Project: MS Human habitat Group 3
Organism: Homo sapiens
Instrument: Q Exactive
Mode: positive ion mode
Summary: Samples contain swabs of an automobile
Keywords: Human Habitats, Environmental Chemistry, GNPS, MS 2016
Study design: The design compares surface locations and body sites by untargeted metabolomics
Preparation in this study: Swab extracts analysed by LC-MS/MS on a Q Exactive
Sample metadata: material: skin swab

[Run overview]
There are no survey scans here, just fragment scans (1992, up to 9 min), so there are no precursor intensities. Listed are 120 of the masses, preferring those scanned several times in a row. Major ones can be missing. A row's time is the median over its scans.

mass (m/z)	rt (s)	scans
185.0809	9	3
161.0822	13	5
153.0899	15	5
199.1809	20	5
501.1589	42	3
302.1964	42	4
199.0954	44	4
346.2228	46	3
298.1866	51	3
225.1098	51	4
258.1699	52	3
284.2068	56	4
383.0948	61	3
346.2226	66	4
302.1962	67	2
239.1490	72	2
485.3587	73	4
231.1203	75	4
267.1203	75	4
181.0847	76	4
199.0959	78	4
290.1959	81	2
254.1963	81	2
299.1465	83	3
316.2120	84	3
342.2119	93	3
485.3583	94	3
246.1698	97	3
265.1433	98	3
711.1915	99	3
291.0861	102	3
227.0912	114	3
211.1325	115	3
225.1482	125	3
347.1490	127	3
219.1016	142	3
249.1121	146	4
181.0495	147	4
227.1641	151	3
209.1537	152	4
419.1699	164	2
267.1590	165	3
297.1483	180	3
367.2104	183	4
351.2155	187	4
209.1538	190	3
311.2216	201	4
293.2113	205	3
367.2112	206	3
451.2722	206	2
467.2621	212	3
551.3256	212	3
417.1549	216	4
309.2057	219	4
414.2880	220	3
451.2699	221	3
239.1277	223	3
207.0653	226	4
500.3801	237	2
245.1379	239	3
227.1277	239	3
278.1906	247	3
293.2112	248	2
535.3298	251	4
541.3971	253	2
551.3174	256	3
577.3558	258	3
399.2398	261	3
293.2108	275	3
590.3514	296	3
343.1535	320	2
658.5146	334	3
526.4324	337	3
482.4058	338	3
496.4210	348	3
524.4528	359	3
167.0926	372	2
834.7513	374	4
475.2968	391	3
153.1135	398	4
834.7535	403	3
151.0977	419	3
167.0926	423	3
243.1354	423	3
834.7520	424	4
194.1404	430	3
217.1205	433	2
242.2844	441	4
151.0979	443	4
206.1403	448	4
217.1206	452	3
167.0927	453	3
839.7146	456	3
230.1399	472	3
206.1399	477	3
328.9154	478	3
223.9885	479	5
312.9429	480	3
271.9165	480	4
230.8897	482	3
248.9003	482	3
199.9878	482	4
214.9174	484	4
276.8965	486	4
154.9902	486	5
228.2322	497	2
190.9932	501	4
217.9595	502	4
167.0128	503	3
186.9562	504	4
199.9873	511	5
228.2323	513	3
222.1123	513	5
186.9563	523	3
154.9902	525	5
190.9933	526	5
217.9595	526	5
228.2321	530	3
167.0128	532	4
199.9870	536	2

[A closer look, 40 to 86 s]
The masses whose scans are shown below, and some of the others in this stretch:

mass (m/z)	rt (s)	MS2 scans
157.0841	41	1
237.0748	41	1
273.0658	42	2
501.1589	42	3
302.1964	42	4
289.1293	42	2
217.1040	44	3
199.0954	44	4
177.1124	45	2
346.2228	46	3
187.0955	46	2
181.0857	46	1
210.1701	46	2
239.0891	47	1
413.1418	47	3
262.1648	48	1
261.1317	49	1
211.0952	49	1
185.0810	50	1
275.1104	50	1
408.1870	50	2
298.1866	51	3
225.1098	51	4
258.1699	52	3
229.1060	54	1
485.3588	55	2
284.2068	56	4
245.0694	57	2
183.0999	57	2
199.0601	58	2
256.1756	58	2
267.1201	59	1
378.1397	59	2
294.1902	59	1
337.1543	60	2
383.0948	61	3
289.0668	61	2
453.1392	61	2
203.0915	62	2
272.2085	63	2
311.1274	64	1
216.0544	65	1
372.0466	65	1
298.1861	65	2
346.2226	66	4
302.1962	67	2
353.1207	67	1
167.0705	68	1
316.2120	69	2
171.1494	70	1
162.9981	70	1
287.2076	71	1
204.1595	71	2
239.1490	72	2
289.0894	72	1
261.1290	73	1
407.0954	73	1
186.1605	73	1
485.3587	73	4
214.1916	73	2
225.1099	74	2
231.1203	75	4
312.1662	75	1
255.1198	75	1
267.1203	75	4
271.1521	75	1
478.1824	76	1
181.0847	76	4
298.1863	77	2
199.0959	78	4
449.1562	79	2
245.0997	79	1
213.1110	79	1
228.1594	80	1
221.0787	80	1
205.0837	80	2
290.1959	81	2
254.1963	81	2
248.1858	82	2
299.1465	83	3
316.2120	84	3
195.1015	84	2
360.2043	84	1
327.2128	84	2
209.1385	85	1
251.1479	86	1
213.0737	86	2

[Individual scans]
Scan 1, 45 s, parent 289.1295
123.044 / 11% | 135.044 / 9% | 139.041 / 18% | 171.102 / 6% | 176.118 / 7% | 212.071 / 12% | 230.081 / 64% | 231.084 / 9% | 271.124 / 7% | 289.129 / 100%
Likely formula C14H16N4O3 ([M+H]+, ion C14H17N4O3+). Confidence 0.76.
Peak formulas, by exact mass:
  123.044 C7H7O2+
  135.044 C8H7O2+
  176.118 C10H14N3+
  212.071 C13H10NO2+ (CH7N3O lost)
  230.081 C13H12NO3+ (CH5N3 lost)
  289.129 precursor

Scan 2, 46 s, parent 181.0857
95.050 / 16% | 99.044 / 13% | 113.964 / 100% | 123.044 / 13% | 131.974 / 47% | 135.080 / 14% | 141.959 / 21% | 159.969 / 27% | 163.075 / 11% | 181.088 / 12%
Best ion formula, uncertain: C10H13O3+. May be an in-source fragment. Much of the strong signal is not assigned to this ion.

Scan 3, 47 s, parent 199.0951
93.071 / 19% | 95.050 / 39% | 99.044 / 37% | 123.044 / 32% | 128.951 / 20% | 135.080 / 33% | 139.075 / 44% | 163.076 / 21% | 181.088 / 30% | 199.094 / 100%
Neutral losses: 2 H2O to 163.076, C2H4O2 to 139.075, CH2O2 + H2O to 135.080. By mass alone: 123.044 C7H7O2+, 99.044 C5H7O2+, 95.050 C6H7O+. No confident formula. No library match.

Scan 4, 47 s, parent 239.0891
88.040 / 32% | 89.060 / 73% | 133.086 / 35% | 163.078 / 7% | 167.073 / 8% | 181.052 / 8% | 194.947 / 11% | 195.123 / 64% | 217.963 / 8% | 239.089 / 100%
Best ion formula, uncertain: C10H16NaO5+. Another ion of the same compound would help confirm this.

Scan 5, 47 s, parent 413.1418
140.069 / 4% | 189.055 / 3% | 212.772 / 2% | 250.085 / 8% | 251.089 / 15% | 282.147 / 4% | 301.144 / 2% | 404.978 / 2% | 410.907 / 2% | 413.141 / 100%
Likely formula C17H26O10 ([M+Na]+, ion C17H26NaO10+).

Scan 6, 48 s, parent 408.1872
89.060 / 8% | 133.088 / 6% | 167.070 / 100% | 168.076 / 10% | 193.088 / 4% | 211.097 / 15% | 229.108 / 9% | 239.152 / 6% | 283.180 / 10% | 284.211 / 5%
Comes out with scan 5, and the two masses fit one molecule, C17H26O10, as [M+Na]+ there and [M+NH4]+ here. That would make the ion C17H30NO10+.
Peak formulas, by exact mass:
  89.060 C4H9O2+
  167.070 C9H11O3+
  211.097 C11H15O4+
  229.108 C11H17O5+
Candidates for C17H26O10 [M+NH4]+, with the chance of each:
  0.47 COc1cc(CC(O)CO)cc(OC)c1OC1OC(CO)C(O)C(O)C1O
  0.09 Todatriol glucoside, COc1cc(CC(O)COC2OC(CO)C(O)C(O)C2O)cc(O)c1OC
  0.06 COc1cc(CC(O)COC2OC(CO)C(O)C(O)C2O)cc(OC)c1O
  0.38 something else

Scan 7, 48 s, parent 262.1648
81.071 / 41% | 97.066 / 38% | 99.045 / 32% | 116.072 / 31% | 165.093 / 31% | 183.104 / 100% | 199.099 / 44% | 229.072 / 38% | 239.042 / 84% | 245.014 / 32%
Best ion formula, uncertain: C12H24NO5+.

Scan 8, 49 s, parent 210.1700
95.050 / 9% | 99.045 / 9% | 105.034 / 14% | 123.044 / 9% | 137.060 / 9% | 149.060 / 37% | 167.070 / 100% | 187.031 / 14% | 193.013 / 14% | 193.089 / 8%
No confident formula. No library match.

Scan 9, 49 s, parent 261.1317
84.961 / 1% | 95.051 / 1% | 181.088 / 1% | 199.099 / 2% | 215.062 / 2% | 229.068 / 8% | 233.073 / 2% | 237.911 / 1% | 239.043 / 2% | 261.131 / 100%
The ion is C10H22NaO6+. Another ion of the same compound would help confirm this.

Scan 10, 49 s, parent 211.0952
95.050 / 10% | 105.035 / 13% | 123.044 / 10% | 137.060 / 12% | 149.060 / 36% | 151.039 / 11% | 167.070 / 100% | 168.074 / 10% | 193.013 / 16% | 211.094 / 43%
Best ion formula, uncertain: C11H15O4+. This spectrum alone may not be enough to confirm it. Confidence 0.72.
Peak formulas, by exact mass:
  95.050 C6H7O+
  123.044 C7H7O2+ (C4H8O2 lost)
  137.060 C8H9O2+ (C3H6O2 lost)
  149.060 C9H9O2+ (C2H6O2 lost)
  151.039 C8H7O3+ (C3H8O lost)
  167.070 C9H11O3+ (C2H4O lost)
  211.094 precursor

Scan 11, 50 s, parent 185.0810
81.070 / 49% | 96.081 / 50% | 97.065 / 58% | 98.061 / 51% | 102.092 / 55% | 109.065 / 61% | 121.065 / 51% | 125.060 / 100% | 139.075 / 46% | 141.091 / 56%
Likely formula C9H12O4 ([M+H]+, ion C9H13O4+). Confidence 0.78.
Peak formulas, by exact mass:
  81.070 C6H9+
  97.065 C6H9O+ (C3H4O3 lost)
  109.065 C7H9O+ (C2H4O3 lost)
  121.065 C8H9O+ (CH2O2 + H2O lost)
  125.060 C7H9O2+ (C2H4O2 lost)
  139.075 C8H11O2+ (CH2O2 lost)
  141.091 C8H13O2+ (CO2 lost)
Candidates for C9H12O4 [M+H]+, with the chance of each:
  0.15 Vanylglycol, COc1cc(C(O)CO)ccc1O
  0.85 something else

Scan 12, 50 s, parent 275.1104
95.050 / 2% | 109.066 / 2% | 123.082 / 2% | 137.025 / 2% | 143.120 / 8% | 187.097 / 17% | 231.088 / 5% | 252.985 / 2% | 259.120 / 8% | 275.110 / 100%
Best ion formula, uncertain: C10H20NaO7+.

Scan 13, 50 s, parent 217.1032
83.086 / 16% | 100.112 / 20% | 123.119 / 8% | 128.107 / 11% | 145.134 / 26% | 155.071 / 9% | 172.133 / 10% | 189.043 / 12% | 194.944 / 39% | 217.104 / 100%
No confident formula. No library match.

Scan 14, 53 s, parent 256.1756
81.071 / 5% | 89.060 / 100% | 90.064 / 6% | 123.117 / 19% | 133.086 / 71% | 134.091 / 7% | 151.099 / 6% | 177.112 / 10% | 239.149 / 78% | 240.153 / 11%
[M+NH4]+ of C10H22O6, probably pentaethylene glycol, OCCOCCOCCOCCOCCO. Confidence 0.89. Class: Organooxygen compounds.
Peak formulas, by exact mass:
  89.060 C4H9O2+ from *CCOCCO
  123.117 C9H15+
  177.112 C8H17O4+ from *CCOCCOCCOCCO
  239.149 C10H23O6+ (NH3 lost)
Candidates for C10H22O6 [M+NH4]+, with the chance of each:
  0.89 pentaethylene glycol, OCCOCCOCCOCCOCCO
  0.11 something else

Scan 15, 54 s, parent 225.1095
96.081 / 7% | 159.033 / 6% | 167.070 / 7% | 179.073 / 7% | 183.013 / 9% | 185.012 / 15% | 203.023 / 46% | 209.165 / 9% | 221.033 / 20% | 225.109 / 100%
Likely formula C10H18O4 ([M+Na]+, ion C10H18NaO4+).

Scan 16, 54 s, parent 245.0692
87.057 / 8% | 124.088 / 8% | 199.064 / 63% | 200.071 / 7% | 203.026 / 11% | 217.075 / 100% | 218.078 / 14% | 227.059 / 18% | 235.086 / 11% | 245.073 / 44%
Reads as metal adduct ion. Confidence 0.85.

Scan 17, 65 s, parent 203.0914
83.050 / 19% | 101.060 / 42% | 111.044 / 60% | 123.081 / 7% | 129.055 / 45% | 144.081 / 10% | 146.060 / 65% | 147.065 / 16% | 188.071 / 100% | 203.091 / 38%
Best ion formula, uncertain: C9H15O5+.

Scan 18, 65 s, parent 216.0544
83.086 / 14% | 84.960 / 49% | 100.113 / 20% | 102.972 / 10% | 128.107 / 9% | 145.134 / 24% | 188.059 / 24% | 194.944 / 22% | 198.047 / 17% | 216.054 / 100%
Neutral losses: CO to 188.059. By mass alone: 83.086 C6H11+. No confident formula. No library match.

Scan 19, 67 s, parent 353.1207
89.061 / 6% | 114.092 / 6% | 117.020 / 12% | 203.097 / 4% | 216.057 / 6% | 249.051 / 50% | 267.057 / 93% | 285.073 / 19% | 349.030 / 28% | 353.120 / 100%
The ion is C15H22NaO8+. Another ion of the same compound would help confirm this.

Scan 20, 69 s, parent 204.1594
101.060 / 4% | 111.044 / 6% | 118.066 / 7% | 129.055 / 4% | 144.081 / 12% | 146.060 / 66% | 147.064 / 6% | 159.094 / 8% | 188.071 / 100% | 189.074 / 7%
Best ion formula, uncertain: C10H22NO3+. This spectrum alone may not be enough to confirm it. Much of the strong signal is not assigned to this ion.

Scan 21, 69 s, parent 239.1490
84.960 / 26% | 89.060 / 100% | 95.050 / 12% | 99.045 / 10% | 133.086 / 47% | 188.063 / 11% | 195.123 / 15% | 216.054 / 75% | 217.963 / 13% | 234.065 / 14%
Tentatively pentaethylene glycol, OCCOCCOCCOCCOCCO (C10H22O6, [M+H]+). Confidence 0.53.
Peak formulas, by exact mass:
  89.060 C4H9O2+
  95.050 C6H7O+
  99.045 C5H7O2+
  195.123 C8H19O5+ (C2H4O lost)
Candidates for C10H22O6 [M+H]+, with the chance of each:
  0.53 pentaethylene glycol, OCCOCCOCCOCCOCCO
  0.47 something else

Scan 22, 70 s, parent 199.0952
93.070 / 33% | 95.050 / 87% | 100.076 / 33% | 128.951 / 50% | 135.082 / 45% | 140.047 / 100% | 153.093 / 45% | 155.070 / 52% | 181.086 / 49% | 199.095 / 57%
Neutral losses: H2O to 181.086. By mass alone: 95.050 C6H7O+, 93.070 C7H9+. No confident formula. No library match.

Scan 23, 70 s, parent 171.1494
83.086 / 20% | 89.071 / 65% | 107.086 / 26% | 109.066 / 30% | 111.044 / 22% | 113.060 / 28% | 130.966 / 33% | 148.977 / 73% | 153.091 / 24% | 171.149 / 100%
Best ion formula, uncertain: C9H19N2O+.

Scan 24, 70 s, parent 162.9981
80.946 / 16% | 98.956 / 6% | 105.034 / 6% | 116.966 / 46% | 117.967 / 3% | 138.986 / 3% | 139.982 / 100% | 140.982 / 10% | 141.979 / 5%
Reads as inorganic or metal-containing ion. Confidence 0.80.

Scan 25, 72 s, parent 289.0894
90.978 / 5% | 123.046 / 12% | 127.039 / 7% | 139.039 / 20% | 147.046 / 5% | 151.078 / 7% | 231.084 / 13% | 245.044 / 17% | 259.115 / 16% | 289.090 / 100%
Best ion formula, uncertain: C10H18NaO8+. Another ion of the same compound would help confirm this.

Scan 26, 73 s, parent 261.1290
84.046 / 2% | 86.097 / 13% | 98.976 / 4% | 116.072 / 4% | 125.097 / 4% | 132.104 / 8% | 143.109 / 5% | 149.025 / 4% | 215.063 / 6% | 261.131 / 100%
By mass alone: 86.097 C5H12N+. Often a marker: 86.097 (leucine or isoleucine immonium); isomers are possible. No confident formula. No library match.

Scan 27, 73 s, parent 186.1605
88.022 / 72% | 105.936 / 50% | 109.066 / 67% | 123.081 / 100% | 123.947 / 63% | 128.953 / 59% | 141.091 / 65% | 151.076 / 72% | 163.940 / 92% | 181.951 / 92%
No confident formula. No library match.

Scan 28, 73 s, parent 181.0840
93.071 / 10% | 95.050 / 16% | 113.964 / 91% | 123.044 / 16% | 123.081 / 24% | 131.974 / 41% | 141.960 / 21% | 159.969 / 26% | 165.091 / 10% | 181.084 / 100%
Best ion formula, uncertain: C8H14NaO3+. Another ion of the same compound would help confirm this. Much of the strong signal is not assigned to this ion.

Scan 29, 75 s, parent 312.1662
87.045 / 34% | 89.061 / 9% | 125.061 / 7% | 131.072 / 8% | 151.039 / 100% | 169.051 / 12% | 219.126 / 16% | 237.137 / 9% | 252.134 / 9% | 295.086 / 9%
No confident formula. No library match.

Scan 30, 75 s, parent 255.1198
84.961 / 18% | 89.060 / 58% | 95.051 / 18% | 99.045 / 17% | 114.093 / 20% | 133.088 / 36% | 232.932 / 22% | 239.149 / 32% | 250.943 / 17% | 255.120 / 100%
Best ion formula, uncertain: C11H20NaO5+. This spectrum alone may not be enough to confirm it.

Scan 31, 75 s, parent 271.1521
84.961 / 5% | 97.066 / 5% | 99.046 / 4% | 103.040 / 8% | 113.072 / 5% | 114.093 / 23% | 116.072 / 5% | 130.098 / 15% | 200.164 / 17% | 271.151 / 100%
By mass alone: 130.098 C5H12N3O+. No confident formula. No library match.

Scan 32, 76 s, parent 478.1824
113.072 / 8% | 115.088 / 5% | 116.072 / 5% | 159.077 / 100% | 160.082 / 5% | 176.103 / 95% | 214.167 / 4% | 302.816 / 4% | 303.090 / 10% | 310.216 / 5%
By mass alone: 159.077 C6H11N2O3+, 116.072 C5H10NO2+. Candidate ion formulas, none certain: C22H28N3O9+, score 0.41. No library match.

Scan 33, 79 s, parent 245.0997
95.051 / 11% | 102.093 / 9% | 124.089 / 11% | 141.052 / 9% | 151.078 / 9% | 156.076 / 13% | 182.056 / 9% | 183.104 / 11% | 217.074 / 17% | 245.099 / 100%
The ion is C9H18NaO6+. Another ion of the same compound would help confirm this.

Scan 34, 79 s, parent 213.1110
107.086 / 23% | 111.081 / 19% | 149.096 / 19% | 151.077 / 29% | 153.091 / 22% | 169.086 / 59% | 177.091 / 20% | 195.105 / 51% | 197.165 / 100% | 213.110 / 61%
Neutral losses: 2 H2O to 177.091, C2H4O2 to 153.091, CH2O2 + H2O to 149.096. By mass alone: 111.081 C7H11O+, 107.086 C8H11+. No confident formula. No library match.

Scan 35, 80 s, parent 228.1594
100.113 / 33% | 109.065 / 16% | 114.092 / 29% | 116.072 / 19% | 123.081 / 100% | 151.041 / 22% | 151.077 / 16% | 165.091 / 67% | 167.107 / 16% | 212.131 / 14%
Likely formula C12H21NO3 ([M+H]+, ion C12H22NO3+). This scan alone may not settle the call. Confidence 0.70.
Peak formulas, by exact mass:
  100.113 C6H14N+
  109.065 C7H9O+
  114.092 C6H12NO+
  165.091 C10H13O2+
  167.107 C10H15O2+ (C2H7NO lost)

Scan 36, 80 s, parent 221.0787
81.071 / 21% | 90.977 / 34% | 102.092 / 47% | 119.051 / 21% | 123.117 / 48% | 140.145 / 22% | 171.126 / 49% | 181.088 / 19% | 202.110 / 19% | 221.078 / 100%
By mass alone: 102.092 C5H12NO+. No confident formula. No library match.

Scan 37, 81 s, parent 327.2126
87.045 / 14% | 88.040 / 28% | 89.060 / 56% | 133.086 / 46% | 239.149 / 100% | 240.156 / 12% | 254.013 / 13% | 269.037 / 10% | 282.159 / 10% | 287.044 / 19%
By mass alone: 89.060 C4H9O2+, 88.040 C3H6NO2+. Often a marker: 89.060 (polyethylene glycol unit); isomers are possible. Candidate ion formulas, none certain: C13H31N2O7+, score 0.10. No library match.

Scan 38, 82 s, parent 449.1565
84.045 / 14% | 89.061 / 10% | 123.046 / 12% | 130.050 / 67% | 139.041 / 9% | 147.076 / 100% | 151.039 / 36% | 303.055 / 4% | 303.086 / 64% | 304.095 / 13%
Likely formula C21H24N2O9 ([M+H]+, ion C21H25N2O9+). Confidence 0.87.
Peak formulas, by exact mass:
  84.045 C4H6NO+
  130.050 C5H8NO3+
  147.076 C5H11N2O3+
  151.039 C8H7O3+
  303.086 C16H15O6+
  304.095 C16H16O6+•
Candidates for C21H24N2O9 [M+H]+, with the chance of each:
  0.15 NC(=O)CCC(NCc1c(O)cc(O)c2c1OC(c1ccc(O)c(O)c1)C(O)C2)C(=O)O (in silico)
  0.85 something else

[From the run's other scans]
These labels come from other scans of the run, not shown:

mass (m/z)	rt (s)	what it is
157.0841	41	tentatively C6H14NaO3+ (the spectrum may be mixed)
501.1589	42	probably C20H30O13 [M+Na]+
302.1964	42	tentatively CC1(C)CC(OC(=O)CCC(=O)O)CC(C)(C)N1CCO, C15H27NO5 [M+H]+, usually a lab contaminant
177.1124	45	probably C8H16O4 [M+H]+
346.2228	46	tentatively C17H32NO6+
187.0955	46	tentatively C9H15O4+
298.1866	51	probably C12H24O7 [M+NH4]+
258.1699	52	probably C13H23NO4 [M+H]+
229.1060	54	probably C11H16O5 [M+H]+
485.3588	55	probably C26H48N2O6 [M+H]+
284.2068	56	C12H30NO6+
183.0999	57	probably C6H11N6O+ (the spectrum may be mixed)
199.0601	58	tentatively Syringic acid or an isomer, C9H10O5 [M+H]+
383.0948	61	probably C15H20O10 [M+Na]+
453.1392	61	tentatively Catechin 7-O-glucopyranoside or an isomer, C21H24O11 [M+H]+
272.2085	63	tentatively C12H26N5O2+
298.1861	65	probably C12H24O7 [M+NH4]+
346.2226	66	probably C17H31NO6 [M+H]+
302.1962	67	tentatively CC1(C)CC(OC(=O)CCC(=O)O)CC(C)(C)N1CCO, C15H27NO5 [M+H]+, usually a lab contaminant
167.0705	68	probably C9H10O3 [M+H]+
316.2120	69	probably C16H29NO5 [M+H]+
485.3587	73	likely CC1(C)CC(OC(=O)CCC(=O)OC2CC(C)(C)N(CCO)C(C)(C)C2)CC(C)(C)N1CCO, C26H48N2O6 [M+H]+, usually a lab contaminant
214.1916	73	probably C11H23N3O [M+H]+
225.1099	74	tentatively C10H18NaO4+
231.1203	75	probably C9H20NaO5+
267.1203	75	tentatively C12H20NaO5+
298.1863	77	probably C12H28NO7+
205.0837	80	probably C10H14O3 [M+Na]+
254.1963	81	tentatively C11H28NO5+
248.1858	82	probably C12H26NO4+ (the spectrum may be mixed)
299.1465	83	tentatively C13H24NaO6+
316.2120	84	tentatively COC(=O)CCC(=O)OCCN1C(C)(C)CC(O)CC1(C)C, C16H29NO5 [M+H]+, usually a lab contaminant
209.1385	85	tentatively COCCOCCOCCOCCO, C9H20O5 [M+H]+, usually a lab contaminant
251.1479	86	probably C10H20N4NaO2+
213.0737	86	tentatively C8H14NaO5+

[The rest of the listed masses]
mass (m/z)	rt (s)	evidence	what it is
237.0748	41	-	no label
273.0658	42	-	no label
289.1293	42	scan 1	probably C14H16N4O3 [M+H]+
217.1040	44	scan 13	no label
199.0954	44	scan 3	no label
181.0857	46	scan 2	tentatively C10H13O3+ (the spectrum may be mixed)
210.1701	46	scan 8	no label
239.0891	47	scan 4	tentatively C10H16NaO5+
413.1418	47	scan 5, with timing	probably [M+Na]+ of the molecule that gives 408.1870 (C17H26O10)
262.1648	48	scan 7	tentatively C12H24NO5+
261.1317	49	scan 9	probably C10H22NaO6+
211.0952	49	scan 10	tentatively C11H15O4+
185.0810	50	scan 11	probably C9H12O4 [M+H]+
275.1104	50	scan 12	tentatively C10H20NaO7+
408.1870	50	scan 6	probably C17H26O10 [M+NH4]+
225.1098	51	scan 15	probably C10H18O4 [M+Na]+
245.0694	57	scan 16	probably a metal adduct ion
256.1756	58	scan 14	likely pentaethylene glycol, C10H22O6 [M+NH4]+, usually a lab contaminant
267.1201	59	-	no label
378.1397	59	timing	probably [M+NH4]+ of the molecule that gives 383.0948 (C15H20O10)
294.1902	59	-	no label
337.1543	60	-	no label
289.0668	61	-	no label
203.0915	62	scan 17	tentatively C9H15O5+
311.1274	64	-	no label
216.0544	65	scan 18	no label
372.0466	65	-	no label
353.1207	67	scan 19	probably C15H22NaO8+
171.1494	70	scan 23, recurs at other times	tentatively C9H19N2O+ (perhaps background, or a peak's tail)
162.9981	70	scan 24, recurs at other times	probably an inorganic or metal-containing ion (perhaps background, or a peak's tail)
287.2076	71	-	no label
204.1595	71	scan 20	tentatively C10H22NO3+ (the spectrum may be mixed)
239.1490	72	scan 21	tentatively pentaethylene glycol, C10H22O6 [M+H]+, usually a lab contaminant
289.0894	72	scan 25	tentatively C10H18NaO8+
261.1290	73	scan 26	no label
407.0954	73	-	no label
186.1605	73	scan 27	no label
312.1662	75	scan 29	no label
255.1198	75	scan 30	tentatively C11H20NaO5+
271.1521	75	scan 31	no label
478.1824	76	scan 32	no label
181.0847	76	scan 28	tentatively C8H14NaO3+ (the spectrum may be mixed)
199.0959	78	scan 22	no label
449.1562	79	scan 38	probably C21H24N2O9 [M+H]+
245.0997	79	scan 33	probably C9H18NaO6+
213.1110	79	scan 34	no label
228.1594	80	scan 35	probably C12H21NO3 [M+H]+
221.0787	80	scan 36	no label
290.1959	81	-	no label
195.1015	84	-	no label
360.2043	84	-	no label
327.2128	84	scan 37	no label

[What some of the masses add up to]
- At 50 s, 2 masses probably come from one molecule, C17H26O10: 408.1870 [M+NH4]+ and 413.1418 [M+Na]+.
- At 61 s, 2 masses probably come from one molecule, C15H20O10: 383.0948 [M+Na]+ and 378.1397 [M+NH4]+.